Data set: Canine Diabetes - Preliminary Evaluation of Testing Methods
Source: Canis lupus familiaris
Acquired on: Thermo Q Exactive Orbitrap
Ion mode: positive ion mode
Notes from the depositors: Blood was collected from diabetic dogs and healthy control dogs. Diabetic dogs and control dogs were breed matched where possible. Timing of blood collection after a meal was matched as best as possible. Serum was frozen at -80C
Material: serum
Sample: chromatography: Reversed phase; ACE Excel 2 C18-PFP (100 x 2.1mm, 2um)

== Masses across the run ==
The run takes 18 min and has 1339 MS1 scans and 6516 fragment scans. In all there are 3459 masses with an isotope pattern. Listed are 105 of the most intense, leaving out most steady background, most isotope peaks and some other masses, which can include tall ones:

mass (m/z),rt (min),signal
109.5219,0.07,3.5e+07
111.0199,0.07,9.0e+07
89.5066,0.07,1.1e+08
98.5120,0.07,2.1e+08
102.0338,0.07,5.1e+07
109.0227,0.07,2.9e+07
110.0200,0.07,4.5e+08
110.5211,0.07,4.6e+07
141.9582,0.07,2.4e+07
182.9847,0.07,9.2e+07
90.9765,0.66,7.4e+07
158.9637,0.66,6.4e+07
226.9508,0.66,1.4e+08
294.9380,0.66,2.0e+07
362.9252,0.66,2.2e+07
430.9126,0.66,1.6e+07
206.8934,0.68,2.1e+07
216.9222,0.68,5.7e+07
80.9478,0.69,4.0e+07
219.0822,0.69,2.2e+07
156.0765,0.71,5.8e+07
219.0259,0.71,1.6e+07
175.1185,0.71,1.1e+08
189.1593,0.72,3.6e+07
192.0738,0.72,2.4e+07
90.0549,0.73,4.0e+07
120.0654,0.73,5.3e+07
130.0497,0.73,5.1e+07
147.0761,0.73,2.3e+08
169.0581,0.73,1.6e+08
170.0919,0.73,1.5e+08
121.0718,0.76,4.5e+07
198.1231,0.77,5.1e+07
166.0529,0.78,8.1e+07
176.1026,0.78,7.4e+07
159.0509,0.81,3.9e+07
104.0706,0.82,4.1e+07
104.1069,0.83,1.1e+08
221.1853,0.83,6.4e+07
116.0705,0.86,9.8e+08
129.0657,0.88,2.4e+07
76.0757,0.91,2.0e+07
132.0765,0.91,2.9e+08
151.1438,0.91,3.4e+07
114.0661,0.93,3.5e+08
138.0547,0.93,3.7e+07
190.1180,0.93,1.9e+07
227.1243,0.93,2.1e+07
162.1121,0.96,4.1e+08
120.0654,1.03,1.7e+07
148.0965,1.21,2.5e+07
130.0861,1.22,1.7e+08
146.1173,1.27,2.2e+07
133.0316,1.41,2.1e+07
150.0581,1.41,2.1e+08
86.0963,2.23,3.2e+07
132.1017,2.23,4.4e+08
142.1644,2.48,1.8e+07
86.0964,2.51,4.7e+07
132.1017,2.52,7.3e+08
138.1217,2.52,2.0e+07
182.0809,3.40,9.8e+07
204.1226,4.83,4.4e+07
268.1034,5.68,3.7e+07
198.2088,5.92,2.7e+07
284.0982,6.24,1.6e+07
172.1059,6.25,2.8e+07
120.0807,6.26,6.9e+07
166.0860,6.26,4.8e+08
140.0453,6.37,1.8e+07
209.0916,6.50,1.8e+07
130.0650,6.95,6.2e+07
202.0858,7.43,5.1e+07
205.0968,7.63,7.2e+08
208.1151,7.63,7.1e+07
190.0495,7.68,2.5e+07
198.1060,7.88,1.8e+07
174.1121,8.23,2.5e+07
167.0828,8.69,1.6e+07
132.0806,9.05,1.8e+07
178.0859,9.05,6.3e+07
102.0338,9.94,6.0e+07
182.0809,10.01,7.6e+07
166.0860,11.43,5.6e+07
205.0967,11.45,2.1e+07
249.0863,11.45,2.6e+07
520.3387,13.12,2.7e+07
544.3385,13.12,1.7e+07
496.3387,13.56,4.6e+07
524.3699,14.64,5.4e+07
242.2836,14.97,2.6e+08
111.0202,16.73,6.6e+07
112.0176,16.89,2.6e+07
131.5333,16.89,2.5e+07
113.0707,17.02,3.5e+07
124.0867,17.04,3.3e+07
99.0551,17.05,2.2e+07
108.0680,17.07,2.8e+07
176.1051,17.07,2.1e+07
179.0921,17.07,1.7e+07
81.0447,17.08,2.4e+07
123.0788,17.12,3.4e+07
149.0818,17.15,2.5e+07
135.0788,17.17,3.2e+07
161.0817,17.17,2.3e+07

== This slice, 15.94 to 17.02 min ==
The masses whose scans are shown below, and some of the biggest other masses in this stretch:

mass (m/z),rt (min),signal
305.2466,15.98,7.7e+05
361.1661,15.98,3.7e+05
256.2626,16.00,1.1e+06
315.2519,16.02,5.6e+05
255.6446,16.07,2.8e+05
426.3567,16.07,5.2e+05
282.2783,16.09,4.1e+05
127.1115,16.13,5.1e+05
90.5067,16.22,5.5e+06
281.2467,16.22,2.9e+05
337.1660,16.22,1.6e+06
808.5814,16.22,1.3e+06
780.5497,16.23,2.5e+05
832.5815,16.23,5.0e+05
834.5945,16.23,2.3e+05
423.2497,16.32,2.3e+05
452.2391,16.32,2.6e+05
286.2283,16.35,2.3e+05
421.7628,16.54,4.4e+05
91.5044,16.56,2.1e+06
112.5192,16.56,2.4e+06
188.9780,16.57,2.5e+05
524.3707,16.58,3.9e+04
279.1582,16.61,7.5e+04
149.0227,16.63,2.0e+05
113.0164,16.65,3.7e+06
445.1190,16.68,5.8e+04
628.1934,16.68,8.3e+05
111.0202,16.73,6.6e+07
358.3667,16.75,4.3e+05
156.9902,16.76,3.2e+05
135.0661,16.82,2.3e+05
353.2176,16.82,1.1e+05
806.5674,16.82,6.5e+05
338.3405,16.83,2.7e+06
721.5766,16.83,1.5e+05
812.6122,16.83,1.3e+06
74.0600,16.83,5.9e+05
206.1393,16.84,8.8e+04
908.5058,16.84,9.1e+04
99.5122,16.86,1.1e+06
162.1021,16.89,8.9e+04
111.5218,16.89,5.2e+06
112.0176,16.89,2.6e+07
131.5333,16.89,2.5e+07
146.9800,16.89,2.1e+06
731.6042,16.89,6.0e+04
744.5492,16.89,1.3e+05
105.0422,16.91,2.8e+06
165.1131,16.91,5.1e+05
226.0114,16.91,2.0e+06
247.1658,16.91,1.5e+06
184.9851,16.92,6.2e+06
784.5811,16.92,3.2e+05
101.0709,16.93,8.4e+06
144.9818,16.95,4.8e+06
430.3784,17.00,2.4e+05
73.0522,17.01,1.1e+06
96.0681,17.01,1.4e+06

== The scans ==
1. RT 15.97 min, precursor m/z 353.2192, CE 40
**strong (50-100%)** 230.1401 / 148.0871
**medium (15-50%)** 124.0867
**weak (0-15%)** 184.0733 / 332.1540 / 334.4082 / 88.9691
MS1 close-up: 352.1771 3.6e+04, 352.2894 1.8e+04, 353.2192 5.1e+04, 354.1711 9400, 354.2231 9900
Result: Formula: undetermined. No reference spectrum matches.

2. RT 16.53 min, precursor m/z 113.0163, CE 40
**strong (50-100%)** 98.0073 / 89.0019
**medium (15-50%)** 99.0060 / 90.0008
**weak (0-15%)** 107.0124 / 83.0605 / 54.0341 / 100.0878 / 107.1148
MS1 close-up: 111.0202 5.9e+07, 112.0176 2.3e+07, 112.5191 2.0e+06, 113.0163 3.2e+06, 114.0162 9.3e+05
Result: Formula: undetermined. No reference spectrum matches.

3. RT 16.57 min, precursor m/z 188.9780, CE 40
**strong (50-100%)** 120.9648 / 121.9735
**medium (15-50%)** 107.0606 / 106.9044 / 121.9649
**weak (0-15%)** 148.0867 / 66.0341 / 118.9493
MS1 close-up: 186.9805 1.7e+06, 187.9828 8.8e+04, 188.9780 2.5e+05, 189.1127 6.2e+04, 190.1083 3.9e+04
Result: Reads as inorganic or metal-containing ion. Estimated probability 0.80.

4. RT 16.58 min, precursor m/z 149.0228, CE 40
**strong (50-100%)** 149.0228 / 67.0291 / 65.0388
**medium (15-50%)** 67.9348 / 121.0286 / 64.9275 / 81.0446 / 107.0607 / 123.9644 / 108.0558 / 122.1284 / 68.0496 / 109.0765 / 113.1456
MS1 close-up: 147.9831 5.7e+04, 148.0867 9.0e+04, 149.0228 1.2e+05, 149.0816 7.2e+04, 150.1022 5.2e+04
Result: Ion formula C8H5O3+; adduct and structure open. This scan alone may not settle the call.

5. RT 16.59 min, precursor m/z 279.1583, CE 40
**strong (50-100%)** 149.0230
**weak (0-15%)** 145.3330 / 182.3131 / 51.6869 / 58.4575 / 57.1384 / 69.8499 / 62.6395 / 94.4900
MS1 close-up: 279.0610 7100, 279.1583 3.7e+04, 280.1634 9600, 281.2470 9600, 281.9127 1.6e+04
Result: Ion formula C16H23O4+; adduct and structure open. Estimated probability 0.98. Likely class: Benzene and substituted derivatives. This scan alone may not settle the call.
Ranked candidates for C16H22O4 [M+H]+: Dibutyl phthalate, CCCCOC(=O)c1ccccc1C(=O)OCCCC 0.37 | Diisobutyl phthalate, CC(C)COC(=O)c1ccccc1C(=O)OCC(C)C 0.08 | Octyl hydrogen phthalate, CCCCCCCCOC(=O)c1ccccc1C(=O)O 0.05 | MEHP, CCCCC(CC)COC(=O)c1ccccc1C(=O)O 0.05 | other 0.45
Annotated peaks: m/z 149.0230 C8H5O3+ loss of C8H18O

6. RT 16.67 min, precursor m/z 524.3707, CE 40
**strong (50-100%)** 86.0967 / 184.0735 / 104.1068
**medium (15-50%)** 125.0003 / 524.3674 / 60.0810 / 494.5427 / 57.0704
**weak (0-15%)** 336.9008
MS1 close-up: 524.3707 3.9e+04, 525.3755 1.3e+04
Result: Fragments are those of a lysophosphatidylcholine. Mass fits LPC 18:0, C26H54NO7P, as [M+H]+. Branching and the place of the chain on the backbone are not determined.
Annotated peaks: m/z 57.0704 C4H9+ | m/z 60.0810 C3H10N+ | m/z 86.0967 C5H12N+ | m/z 104.1068 C5H14NO+ | m/z 125.0003 C2H6O4P+ | m/z 184.0735 C5H15NO4P+ | m/z 524.3674 precursor

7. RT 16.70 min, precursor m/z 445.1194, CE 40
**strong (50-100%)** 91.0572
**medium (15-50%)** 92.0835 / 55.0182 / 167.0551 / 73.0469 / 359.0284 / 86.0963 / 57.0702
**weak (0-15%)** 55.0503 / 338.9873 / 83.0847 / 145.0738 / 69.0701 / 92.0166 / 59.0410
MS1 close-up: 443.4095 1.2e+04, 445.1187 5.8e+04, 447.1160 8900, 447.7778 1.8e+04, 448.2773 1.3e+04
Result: Formula: undetermined. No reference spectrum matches.

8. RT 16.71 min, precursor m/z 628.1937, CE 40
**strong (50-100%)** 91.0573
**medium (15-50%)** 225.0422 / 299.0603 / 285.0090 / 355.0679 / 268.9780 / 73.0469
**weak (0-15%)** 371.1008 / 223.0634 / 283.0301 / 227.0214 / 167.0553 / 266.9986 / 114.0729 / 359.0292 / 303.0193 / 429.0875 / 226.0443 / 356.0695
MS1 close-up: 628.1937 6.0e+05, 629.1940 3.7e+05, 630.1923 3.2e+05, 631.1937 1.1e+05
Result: Reads as siloxane background ion. Estimated probability 0.95.

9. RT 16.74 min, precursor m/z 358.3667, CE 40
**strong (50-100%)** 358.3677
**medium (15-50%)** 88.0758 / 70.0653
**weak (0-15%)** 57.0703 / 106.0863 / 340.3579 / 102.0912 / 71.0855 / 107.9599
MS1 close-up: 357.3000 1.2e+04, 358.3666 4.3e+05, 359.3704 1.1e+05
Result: Ion formula C22H48NO2+; adduct and structure open. Estimated probability 1.00.
Annotated peaks: m/z 57.0703 C4H9+ | m/z 71.0855 C5H11+ | m/z 340.3579 C22H46NO+ loss of H2O | m/z 358.3677 precursor

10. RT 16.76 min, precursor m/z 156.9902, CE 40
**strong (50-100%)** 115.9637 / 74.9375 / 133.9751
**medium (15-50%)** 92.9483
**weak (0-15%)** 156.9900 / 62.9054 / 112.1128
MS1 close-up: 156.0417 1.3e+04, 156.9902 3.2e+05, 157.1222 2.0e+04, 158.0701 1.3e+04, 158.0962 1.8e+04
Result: Reads as inorganic or metal-containing ion. Estimated probability 0.80.

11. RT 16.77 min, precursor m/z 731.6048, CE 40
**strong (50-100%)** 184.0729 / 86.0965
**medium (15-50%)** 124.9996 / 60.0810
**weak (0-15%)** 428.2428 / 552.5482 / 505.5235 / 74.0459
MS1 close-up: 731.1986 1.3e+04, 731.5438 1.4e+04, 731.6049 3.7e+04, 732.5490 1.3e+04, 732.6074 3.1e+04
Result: [M+H]+ of SM 36:1;O2, C41H83N2O6P (rule-based lipid annotation).
Annotated peaks: m/z 60.0810 C3H10N+ | m/z 86.0965 C5H12N+ | m/z 124.9996 C2H6O4P+ | m/z 184.0729 C5H15NO4P+

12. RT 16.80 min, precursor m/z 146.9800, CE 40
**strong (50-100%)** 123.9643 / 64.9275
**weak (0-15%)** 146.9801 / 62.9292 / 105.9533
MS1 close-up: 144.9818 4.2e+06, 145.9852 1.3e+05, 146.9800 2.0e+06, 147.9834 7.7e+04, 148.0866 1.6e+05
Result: Reads as inorganic or metal-containing ion. Estimated probability 0.80.

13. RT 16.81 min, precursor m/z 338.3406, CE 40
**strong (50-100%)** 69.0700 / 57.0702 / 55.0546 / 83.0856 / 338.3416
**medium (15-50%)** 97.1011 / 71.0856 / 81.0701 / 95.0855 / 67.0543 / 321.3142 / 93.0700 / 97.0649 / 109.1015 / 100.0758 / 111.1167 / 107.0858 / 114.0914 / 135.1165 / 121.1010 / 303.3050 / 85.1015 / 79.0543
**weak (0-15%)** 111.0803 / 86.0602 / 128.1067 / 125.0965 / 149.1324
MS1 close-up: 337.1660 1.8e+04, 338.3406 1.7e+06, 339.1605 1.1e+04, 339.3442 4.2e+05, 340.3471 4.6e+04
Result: C22H43NO, seen as [M+H]+: FA 22:1 amide. The chain is known only by its carbons and double bonds.
Annotated peaks: m/z 55.0546 C4H7+ | m/z 57.0702 C4H9+ | m/z 67.0543 C5H7+ | m/z 69.0700 C5H9+ | m/z 71.0856 C5H11+ | m/z 79.0543 C6H7+ | m/z 81.0701 C6H9+ | m/z 83.0856 C6H11+ | m/z 85.1015 C6H13+ | m/z 86.0602 C4H8NO+ | m/z 93.0700 C7H9+ | m/z 95.0855 C7H11+ | m/z 97.0649 C6H9O+ | m/z 97.1011 C7H13+ | m/z 100.0758 C5H10NO+ | m/z 107.0858 C8H11+ | m/z 109.1015 C8H13+ | m/z 111.0803 C7H11O+ | m/z 111.1167 C8H15+ | m/z 114.0914 C6H12NO+ | m/z 121.1010 C9H13+ | m/z 125.0965 C8H13O+ | m/z 128.1067 C7H14NO+ | m/z 135.1165 C10H15+ | m/z 149.1324 C11H17+ | m/z 303.3050 C22H39+ loss of H2O + NH3 | m/z 321.3142 C22H41O+ loss of NH3 | m/z 338.3416 precursor

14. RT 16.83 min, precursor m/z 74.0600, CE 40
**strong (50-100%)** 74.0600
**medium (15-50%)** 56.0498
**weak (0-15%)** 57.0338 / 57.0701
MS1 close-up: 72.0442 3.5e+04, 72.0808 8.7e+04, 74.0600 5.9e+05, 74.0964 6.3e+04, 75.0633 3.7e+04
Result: Tentatively Aminoacetone, CC(=O)CN (C3H7NO, [M+H]+). Estimated probability 0.52.
Ranked candidates for C3H7NO [M+H]+: Aminoacetone, CC(=O)CN 0.52 | other 0.48
Annotated peaks: m/z 56.0498 C3H6N+ loss of H2O | m/z 57.0338 C3H5O+ loss of NH3 | m/z 74.0600 precursor

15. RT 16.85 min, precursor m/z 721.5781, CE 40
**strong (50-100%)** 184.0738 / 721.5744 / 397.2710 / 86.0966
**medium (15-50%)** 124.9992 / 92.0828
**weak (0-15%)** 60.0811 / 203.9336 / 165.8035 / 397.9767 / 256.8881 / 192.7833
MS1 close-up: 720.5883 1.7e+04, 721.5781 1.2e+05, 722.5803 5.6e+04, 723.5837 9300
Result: Formula: undetermined. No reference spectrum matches.

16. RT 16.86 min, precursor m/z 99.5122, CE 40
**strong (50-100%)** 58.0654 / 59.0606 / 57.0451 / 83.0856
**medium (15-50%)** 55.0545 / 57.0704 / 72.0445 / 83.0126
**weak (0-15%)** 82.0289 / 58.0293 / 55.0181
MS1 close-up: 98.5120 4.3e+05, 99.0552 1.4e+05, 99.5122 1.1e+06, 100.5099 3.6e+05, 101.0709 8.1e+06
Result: Formula: undetermined. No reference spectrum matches.

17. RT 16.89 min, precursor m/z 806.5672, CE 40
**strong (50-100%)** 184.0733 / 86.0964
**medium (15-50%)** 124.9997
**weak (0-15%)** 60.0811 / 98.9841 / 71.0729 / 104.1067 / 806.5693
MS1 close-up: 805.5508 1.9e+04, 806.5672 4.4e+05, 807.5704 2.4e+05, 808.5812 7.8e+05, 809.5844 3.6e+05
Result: Level 3: PC 38:6 | C46H80NO8P | [M+H]+.
Annotated peaks: m/z 60.0811 C3H10N+ | m/z 86.0964 C5H12N+ | m/z 98.9841 H4O4P+ | m/z 104.1067 C5H14NO+ | m/z 124.9997 C2H6O4P+ | m/z 184.0733 C5H15NO4P+ | m/z 806.5693 precursor

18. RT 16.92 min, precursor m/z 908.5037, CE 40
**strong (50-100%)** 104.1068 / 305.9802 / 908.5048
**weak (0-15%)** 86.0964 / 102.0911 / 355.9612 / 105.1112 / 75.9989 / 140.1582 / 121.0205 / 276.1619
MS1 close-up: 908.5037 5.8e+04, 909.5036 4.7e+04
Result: Formula: undetermined. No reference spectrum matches.

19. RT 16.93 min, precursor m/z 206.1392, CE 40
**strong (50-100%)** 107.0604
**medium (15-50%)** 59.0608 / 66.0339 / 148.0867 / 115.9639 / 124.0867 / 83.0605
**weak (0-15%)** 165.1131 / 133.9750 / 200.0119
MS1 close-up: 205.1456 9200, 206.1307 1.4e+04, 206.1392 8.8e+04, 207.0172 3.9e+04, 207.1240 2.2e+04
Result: Best ion formula, uncertain: C10H16N5+. This scan alone may not settle the call. Estimated probability 0.88.
Annotated peaks: m/z 59.0608 C2H7N2+ loss of C8H9N3 | m/z 66.0339 C4H4N+ loss of C6H12N4 | m/z 83.0605 C4H7N2+ loss of C6H9N3 | m/z 107.0604 C6H7N2+ loss of C4H9N3 | m/z 124.0867 C6H10N3+ loss of C4H6N2 | m/z 148.0867 C8H10N3+ loss of C2H6N2 | m/z 165.1131 C8H13N4+ loss of C2H3N

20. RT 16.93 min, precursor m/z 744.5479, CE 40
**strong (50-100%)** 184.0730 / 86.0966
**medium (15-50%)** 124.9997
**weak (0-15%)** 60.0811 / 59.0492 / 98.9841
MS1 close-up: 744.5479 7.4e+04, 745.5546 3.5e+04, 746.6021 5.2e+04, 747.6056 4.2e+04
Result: Formula: undetermined. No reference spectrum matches.

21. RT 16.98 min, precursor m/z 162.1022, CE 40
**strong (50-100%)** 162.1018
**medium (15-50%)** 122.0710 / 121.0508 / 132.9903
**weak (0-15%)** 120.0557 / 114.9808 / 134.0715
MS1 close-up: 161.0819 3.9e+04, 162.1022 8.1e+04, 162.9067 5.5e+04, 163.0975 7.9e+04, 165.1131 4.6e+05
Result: Best ion formula, uncertain: C9H12N3+. This spectrum alone may not be enough to confirm it. Estimated probability 0.79.
Annotated peaks: m/z 120.0557 C6H6N3+ loss of C3H6 | m/z 122.0710 C6H8N3+ loss of C3H4 | m/z 134.0715 C7H8N3+ loss of C2H4 | m/z 162.1018 precursor

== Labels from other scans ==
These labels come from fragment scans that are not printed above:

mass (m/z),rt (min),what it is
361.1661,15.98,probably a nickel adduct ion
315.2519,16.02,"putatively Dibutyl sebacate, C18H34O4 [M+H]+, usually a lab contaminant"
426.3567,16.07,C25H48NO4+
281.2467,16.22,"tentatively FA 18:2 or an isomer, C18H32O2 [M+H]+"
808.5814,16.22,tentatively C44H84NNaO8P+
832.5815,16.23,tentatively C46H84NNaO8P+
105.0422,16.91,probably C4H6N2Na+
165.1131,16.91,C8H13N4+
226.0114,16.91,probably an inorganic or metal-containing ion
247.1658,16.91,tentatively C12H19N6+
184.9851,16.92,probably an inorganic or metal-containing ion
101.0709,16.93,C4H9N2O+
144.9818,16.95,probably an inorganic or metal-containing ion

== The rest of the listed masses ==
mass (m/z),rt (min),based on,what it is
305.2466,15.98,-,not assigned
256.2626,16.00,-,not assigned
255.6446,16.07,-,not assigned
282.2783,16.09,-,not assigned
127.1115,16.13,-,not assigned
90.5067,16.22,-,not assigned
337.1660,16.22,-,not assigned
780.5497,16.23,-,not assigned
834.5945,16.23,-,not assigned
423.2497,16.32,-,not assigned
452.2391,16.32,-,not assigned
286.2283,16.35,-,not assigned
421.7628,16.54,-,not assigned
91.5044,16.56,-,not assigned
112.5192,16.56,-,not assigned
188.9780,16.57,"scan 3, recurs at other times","probably an inorganic or metal-containing ion (perhaps background, or a peak's tail)"
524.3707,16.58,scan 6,"LPC 18:0, C26H54NO7P [M+H]+"
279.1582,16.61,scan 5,probably C16H23O4+
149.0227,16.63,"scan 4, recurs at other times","probably C8H5O3+ (perhaps background, or a peak's tail)"
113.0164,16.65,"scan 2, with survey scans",probably an isotope peak of 111.0202
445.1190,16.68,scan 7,not assigned
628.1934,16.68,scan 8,probably a siloxane background ion
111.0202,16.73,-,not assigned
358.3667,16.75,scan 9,C22H48NO2+
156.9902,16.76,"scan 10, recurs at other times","probably an inorganic or metal-containing ion (perhaps background, or a peak's tail)"
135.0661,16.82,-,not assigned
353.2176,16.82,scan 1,not assigned
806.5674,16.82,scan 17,"PC 38:6, C46H80NO8P [M+H]+"
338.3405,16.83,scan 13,"putatively FA 22:1 amide, C22H43NO [M+H]+, usually a lab contaminant"
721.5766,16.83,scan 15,not assigned
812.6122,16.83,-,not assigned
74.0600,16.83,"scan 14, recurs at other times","tentatively Aminoacetone, C3H7NO [M+H]+ (perhaps background, or a peak's tail)"
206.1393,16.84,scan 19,tentatively C10H16N5+
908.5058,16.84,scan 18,not assigned
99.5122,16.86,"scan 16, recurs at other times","not assigned (perhaps background, or a peak's tail)"
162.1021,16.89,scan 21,tentatively C9H12N3+
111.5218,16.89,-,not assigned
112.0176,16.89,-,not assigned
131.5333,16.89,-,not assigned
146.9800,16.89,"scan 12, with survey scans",probably an isotope peak of 144.9818
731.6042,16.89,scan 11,"SM 36:1;O2, C41H83N2O6P [M+H]+"
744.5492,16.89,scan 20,not assigned
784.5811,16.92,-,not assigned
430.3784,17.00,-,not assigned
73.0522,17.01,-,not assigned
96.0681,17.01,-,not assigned